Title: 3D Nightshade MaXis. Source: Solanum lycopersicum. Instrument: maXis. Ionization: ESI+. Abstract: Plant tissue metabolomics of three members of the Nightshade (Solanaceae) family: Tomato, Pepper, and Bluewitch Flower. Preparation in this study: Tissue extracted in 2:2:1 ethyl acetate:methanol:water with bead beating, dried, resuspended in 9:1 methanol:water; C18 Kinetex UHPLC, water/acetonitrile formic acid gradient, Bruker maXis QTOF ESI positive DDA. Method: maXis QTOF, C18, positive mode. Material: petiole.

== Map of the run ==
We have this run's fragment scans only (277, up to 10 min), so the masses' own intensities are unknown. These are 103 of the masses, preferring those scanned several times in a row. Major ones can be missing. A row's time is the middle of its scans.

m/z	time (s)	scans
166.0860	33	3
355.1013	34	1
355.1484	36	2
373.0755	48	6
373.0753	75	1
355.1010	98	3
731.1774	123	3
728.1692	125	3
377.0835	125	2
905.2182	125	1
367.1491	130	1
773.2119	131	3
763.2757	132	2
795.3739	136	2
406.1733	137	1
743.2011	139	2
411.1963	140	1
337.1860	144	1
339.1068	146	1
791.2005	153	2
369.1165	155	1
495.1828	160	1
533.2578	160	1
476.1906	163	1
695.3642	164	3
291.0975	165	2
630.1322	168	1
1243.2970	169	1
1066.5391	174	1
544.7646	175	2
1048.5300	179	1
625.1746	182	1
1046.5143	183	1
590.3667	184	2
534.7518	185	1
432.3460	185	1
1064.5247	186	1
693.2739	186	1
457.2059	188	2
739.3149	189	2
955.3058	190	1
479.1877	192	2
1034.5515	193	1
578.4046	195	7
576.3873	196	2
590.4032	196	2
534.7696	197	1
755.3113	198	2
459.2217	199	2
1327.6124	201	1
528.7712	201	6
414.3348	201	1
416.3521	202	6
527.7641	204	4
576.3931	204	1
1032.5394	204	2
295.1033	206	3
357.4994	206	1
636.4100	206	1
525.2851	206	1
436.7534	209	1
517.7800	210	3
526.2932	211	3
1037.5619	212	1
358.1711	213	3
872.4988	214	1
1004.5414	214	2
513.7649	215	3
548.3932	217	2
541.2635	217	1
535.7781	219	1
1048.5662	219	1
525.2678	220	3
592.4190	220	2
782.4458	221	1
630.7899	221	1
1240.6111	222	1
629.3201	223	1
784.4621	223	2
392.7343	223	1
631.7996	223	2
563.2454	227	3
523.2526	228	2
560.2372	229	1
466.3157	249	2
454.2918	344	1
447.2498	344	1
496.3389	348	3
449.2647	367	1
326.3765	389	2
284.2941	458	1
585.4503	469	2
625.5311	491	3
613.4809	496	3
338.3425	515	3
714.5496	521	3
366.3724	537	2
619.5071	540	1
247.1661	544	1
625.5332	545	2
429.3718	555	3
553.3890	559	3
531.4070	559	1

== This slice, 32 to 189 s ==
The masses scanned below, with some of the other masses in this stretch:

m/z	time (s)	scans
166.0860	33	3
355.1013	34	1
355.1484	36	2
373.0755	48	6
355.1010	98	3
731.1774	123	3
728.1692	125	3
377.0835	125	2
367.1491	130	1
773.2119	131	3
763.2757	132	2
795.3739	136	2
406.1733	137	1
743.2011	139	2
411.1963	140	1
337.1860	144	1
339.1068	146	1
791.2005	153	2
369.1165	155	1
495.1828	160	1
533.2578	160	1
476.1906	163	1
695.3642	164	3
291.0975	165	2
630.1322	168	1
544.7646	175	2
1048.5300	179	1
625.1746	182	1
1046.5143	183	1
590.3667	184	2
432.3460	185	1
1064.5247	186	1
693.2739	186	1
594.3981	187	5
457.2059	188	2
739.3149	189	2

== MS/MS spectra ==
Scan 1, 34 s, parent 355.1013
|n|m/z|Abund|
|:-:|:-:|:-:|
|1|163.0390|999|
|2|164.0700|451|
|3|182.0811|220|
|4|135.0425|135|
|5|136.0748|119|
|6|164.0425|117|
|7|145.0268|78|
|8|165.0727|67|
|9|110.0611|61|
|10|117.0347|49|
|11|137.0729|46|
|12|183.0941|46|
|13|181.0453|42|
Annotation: Composition C16H19O9+; not identified further. This scan alone may not settle the call. Much of the strong signal is not assigned to this ion.

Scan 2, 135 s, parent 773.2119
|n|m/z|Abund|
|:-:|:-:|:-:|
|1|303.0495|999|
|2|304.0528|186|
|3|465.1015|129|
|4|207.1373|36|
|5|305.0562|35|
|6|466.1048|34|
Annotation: Tentatively CC1OC(OCC2OC(Oc3cc(O)c4c(=O)c(OC5OC(CO)C(O)C(O)C5O)c(-c5ccc(O)c(O)c5)oc4c3)C(O)C(O)C2O)C(O)C(O)C1O or a related isomer (C33H40O21, [M+H]+). Likely class: Flavonoids.
Peak assignments:
- m/z 303.0495 C15H11O7+
- m/z 465.1015 C21H21O12+

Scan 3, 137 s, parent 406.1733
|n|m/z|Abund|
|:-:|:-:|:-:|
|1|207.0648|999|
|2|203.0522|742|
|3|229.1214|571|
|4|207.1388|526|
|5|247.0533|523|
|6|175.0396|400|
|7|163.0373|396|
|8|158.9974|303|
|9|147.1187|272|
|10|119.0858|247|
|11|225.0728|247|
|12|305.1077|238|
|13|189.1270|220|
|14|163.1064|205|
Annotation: Fragments with one fitting formula: 163.1064 C6H15N2O3+, 119.0858 C9H11+. Formula: undetermined. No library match.

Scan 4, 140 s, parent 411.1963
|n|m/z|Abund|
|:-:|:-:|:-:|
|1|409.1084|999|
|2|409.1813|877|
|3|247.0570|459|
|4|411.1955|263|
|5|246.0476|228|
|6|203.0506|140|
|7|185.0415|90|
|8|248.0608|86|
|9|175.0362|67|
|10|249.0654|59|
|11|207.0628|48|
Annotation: Best ion formula, uncertain: C19H32NaO8+. This scan alone may not settle the call.

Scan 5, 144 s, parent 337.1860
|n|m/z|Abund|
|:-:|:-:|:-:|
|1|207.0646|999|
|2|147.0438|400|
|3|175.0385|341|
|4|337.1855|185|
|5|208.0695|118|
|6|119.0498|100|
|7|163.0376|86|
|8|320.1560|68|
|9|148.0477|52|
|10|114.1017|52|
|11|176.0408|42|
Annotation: [M+H]+ of C16H24N4O4; best candidate, uncertain: Sinapoylagmatine, COc1cc(C=CC(=O)NCCCCN=C(N)N)cc(OC)c1O. Likely class: Cinnamic acids and derivatives.
Candidates for C16H24N4O4 [M+H]+, with the chance of each:
- Sinapoylagmatine, COc1cc(C=CC(=O)NCCCCN=C(N)N)cc(OC)c1O, p=0.65
- other, p=0.35
Peak assignments:
- m/z 114.1017 C5H12N3+
- m/z 119.0498 C8H7O+
- m/z 147.0438 C9H7O2+
- m/z 175.0385 C10H7O3+
- m/z 207.0646 C11H11O4+
- m/z 337.1855 C16H25N4O4+ precursor

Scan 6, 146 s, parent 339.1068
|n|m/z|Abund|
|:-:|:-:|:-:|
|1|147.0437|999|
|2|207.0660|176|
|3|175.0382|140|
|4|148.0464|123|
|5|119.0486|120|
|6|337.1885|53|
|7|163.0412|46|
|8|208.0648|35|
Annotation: Tentatively 4-P-Coumaroylquinic acid, O=C(C=Cc1ccc(O)cc1)OC1C(O)CC(O)(C(=O)O)CC1O or a related isomer (C16H18O8, [M+H]+). This scan alone may not settle the call.
Peak assignments:
- m/z 119.0486 C8H7O+
- m/z 147.0437 C9H7O2+
- m/z 175.0382 C10H7O3+
- m/z 207.0660 C11H11O4+

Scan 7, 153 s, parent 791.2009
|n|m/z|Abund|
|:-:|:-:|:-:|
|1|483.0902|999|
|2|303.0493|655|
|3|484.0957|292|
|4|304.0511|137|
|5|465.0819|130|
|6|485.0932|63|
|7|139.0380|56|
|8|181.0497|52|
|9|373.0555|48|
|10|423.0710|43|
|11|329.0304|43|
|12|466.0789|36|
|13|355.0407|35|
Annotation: Best ion formula, uncertain: C36H39O20+.
Candidates for C36H38O20 [M+H]+, with the chance of each:
- CC1OC(OCC2OC(Oc3c(-c4ccc(O)c(O)c4)oc4c(C(CC(=O)O)c5ccc(O)c(O)c5)c(O)cc(O)c4c3=O)C(O)C(O)C2O)C(O)C(O)C1O (in silico), p=0.11
- other, p=0.89
Peak assignments:
- m/z 139.0380 C7H7O3+
- m/z 181.0497 C9H9O4+
- m/z 303.0493 C15H11O7+
- m/z 329.0304 C16H9O8+
- m/z 373.0555 C18H13O9+
- m/z 423.0710 C22H15O9+
- m/z 465.0819 C24H17O10+
- m/z 483.0902 C24H19O11+

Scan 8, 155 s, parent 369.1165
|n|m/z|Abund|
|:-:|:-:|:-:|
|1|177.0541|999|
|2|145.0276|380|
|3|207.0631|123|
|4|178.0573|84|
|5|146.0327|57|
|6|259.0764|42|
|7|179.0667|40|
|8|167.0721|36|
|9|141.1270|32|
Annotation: Precursor loses C6H10O5 to 207.0631. Formula: undetermined. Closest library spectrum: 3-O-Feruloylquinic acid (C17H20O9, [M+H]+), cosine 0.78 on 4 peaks; too weak to name it.

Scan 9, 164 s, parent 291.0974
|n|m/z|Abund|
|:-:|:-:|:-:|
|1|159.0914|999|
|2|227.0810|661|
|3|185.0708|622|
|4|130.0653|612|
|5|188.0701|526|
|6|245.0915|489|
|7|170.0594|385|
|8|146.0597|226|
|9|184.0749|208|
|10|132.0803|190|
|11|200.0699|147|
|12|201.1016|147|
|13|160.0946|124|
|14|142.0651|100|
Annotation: [M+H]+ of C14H14N2O5; best candidate, uncertain: Malonyltryptophan, O=C(O)CC(=O)NC(Cc1c[nH]c2ccccc12)C(=O)O. Likely class: Carboxylic acids and derivatives.
Candidates for C14H14N2O5 [M+H]+, with the chance of each:
- Malonyltryptophan, O=C(O)CC(=O)NC(Cc1c[nH]c2ccccc12)C(=O)O, p=0.67
- other, p=0.33
Peak assignments:
- m/z 130.0653 C9H8N+
- m/z 132.0803 C9H10N+
- m/z 142.0651 C10H8N+
- m/z 146.0597 C9H8NO+
- m/z 159.0914 C10H11N2+
- m/z 170.0594 C11H8NO+
- m/z 184.0749 C12H10NO+
- m/z 185.0708 C11H9N2O+
- m/z 188.0701 C11H10NO2+
- m/z 200.0699 C12H10NO2+ loss of C2H5NO3
- m/z 201.1016 C12H13N2O+ loss of C2H2O4
- m/z 227.0810 C13H11N2O2+ loss of CH2O2 + H2O
- m/z 245.0915 C13H13N2O3+ loss of CH2O2

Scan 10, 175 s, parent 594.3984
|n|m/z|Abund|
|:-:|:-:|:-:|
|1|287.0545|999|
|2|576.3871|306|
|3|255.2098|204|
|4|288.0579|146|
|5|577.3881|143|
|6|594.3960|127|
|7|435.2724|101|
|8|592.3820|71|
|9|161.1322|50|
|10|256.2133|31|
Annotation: Best ion formula, uncertain: C33H56NO8+. Likely class: Steroids and steroid derivatives.
Peak assignments:
- m/z 161.1322 C12H17+
- m/z 255.2098 C19H27+
- m/z 287.0545 C15H11O6+
- m/z 435.2724 C25H39O6+
- m/z 576.3871 C33H54NO7+ loss of H2O
- m/z 594.3960 C33H56NO8+ precursor

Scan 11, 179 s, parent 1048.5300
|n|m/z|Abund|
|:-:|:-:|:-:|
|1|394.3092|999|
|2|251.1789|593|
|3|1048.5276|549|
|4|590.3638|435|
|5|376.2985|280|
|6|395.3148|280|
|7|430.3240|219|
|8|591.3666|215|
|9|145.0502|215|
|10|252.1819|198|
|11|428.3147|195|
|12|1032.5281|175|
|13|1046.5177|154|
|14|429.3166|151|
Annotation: C50H82NO22+; most likely C50H81NO22 as [M+H]+. No structure assigned. Likely class: Steroids and steroid derivatives.
Peak assignments:
- m/z 145.0502 C6H9O4+
- m/z 251.1789 C19H23+
- m/z 376.2985 C27H38N+
- m/z 394.3092 C27H40NO+
- m/z 428.3147 C27H42NO3+
- m/z 429.3166 C31H41O+
- m/z 1048.5276 C50H82NO22+ precursor

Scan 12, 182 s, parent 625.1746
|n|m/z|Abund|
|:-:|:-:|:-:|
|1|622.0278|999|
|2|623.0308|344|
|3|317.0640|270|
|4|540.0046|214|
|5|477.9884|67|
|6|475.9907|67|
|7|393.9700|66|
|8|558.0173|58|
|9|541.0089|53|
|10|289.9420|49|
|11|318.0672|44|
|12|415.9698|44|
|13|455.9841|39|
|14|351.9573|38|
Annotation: Composition C28H33O16+; not identified further. Much of the strong signal is not assigned to this ion.

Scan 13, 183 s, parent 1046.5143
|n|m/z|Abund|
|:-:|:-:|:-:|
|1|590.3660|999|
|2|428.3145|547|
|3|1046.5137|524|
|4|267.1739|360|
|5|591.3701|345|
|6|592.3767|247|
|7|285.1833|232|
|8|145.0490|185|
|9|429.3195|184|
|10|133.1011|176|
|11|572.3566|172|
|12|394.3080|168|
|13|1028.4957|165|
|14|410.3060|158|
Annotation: C50H80NO22+; most likely C50H79NO22 as [M+H]+. No structure assigned. Likely class: Steroids and steroid derivatives.
Peak assignments:
- m/z 133.1011 C10H13+
- m/z 145.0490 C6H9O4+
- m/z 267.1739 C19H23O+
- m/z 285.1833 C19H25O2+
- m/z 410.3060 C27H40NO2+
- m/z 428.3145 C27H42NO3+
- m/z 590.3660 C33H52NO8+
- m/z 1046.5137 C50H80NO22+ precursor

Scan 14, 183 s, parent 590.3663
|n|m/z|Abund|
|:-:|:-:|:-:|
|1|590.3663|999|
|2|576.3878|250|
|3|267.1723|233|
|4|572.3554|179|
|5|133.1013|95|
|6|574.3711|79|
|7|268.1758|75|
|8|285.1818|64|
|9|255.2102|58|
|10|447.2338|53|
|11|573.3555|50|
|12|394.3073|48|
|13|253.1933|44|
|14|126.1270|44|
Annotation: Precursor loses H2O to 572.3554. Fragments with one fitting formula: 133.1013 C10H13+, 126.1270 C8H16N+. Formula: undetermined. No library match.

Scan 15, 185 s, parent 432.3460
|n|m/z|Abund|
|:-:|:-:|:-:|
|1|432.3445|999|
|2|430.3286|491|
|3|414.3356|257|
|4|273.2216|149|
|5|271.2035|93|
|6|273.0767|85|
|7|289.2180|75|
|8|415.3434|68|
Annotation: Composition C27H46NO3+; not identified further. Likely class: Steroids and steroid derivatives.
Peak assignments:
- m/z 271.2035 C19H27O+
- m/z 273.2216 C19H29O+
- m/z 289.2180 C19H29O2+
- m/z 414.3356 C27H44NO2+ loss of H2O
- m/z 432.3445 C27H46NO3+ precursor

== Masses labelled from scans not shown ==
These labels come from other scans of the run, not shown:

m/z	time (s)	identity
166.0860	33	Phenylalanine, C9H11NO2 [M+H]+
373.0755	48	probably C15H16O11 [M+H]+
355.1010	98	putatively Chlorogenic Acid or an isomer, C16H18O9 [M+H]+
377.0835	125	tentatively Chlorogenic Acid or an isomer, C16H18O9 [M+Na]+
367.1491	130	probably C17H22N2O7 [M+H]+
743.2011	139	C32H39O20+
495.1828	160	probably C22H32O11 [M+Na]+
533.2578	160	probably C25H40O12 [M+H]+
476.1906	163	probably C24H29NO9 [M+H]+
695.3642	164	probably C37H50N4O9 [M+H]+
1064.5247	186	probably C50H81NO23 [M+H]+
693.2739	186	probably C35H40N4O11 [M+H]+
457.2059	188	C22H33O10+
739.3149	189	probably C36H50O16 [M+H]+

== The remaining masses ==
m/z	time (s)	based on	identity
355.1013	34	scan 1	probably C16H19O9+ (the spectrum may be mixed)
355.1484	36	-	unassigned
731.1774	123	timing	probably [2M+Na]+ of the molecule that gives 377.0835 (tentatively Chlorogenic Acid or an isomer)
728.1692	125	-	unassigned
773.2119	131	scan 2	tentatively CC1OC(OCC2OC(Oc3cc(O)c4c(=O)c(OC5OC(CO)C(O)C(O)C5O)c(-c5ccc(O)c(O)c5)oc4c3)C(O)C(O)C2O)C(O)C(O)C1O or an isomer, C33H40O21 [M+H]+
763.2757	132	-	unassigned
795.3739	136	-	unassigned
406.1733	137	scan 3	unassigned
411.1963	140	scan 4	tentatively C19H32NaO8+
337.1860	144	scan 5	tentatively Sinapoylagmatine, C16H24N4O4 [M+H]+
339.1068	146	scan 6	tentatively 4-P-Coumaroylquinic acid or an isomer, C16H18O8 [M+H]+
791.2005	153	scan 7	tentatively C36H39O20+
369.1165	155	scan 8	unassigned
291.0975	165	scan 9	tentatively Malonyltryptophan, C14H14N2O5 [M+H]+
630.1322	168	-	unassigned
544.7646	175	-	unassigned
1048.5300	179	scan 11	probably C50H81NO22 [M+H]+
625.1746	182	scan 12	probably C28H33O16+ (the spectrum may be mixed)
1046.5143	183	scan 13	probably C50H79NO22 [M+H]+
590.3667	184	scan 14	unassigned
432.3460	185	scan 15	C27H46NO3+
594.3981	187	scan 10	tentatively C33H56NO8+

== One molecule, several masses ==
- At 125 s, 2 masses probably come from one molecule, tentatively Chlorogenic Acid or an isomer (C16H18O9): 377.0835 [M+Na]+ and 731.1774 [2M+Na]+.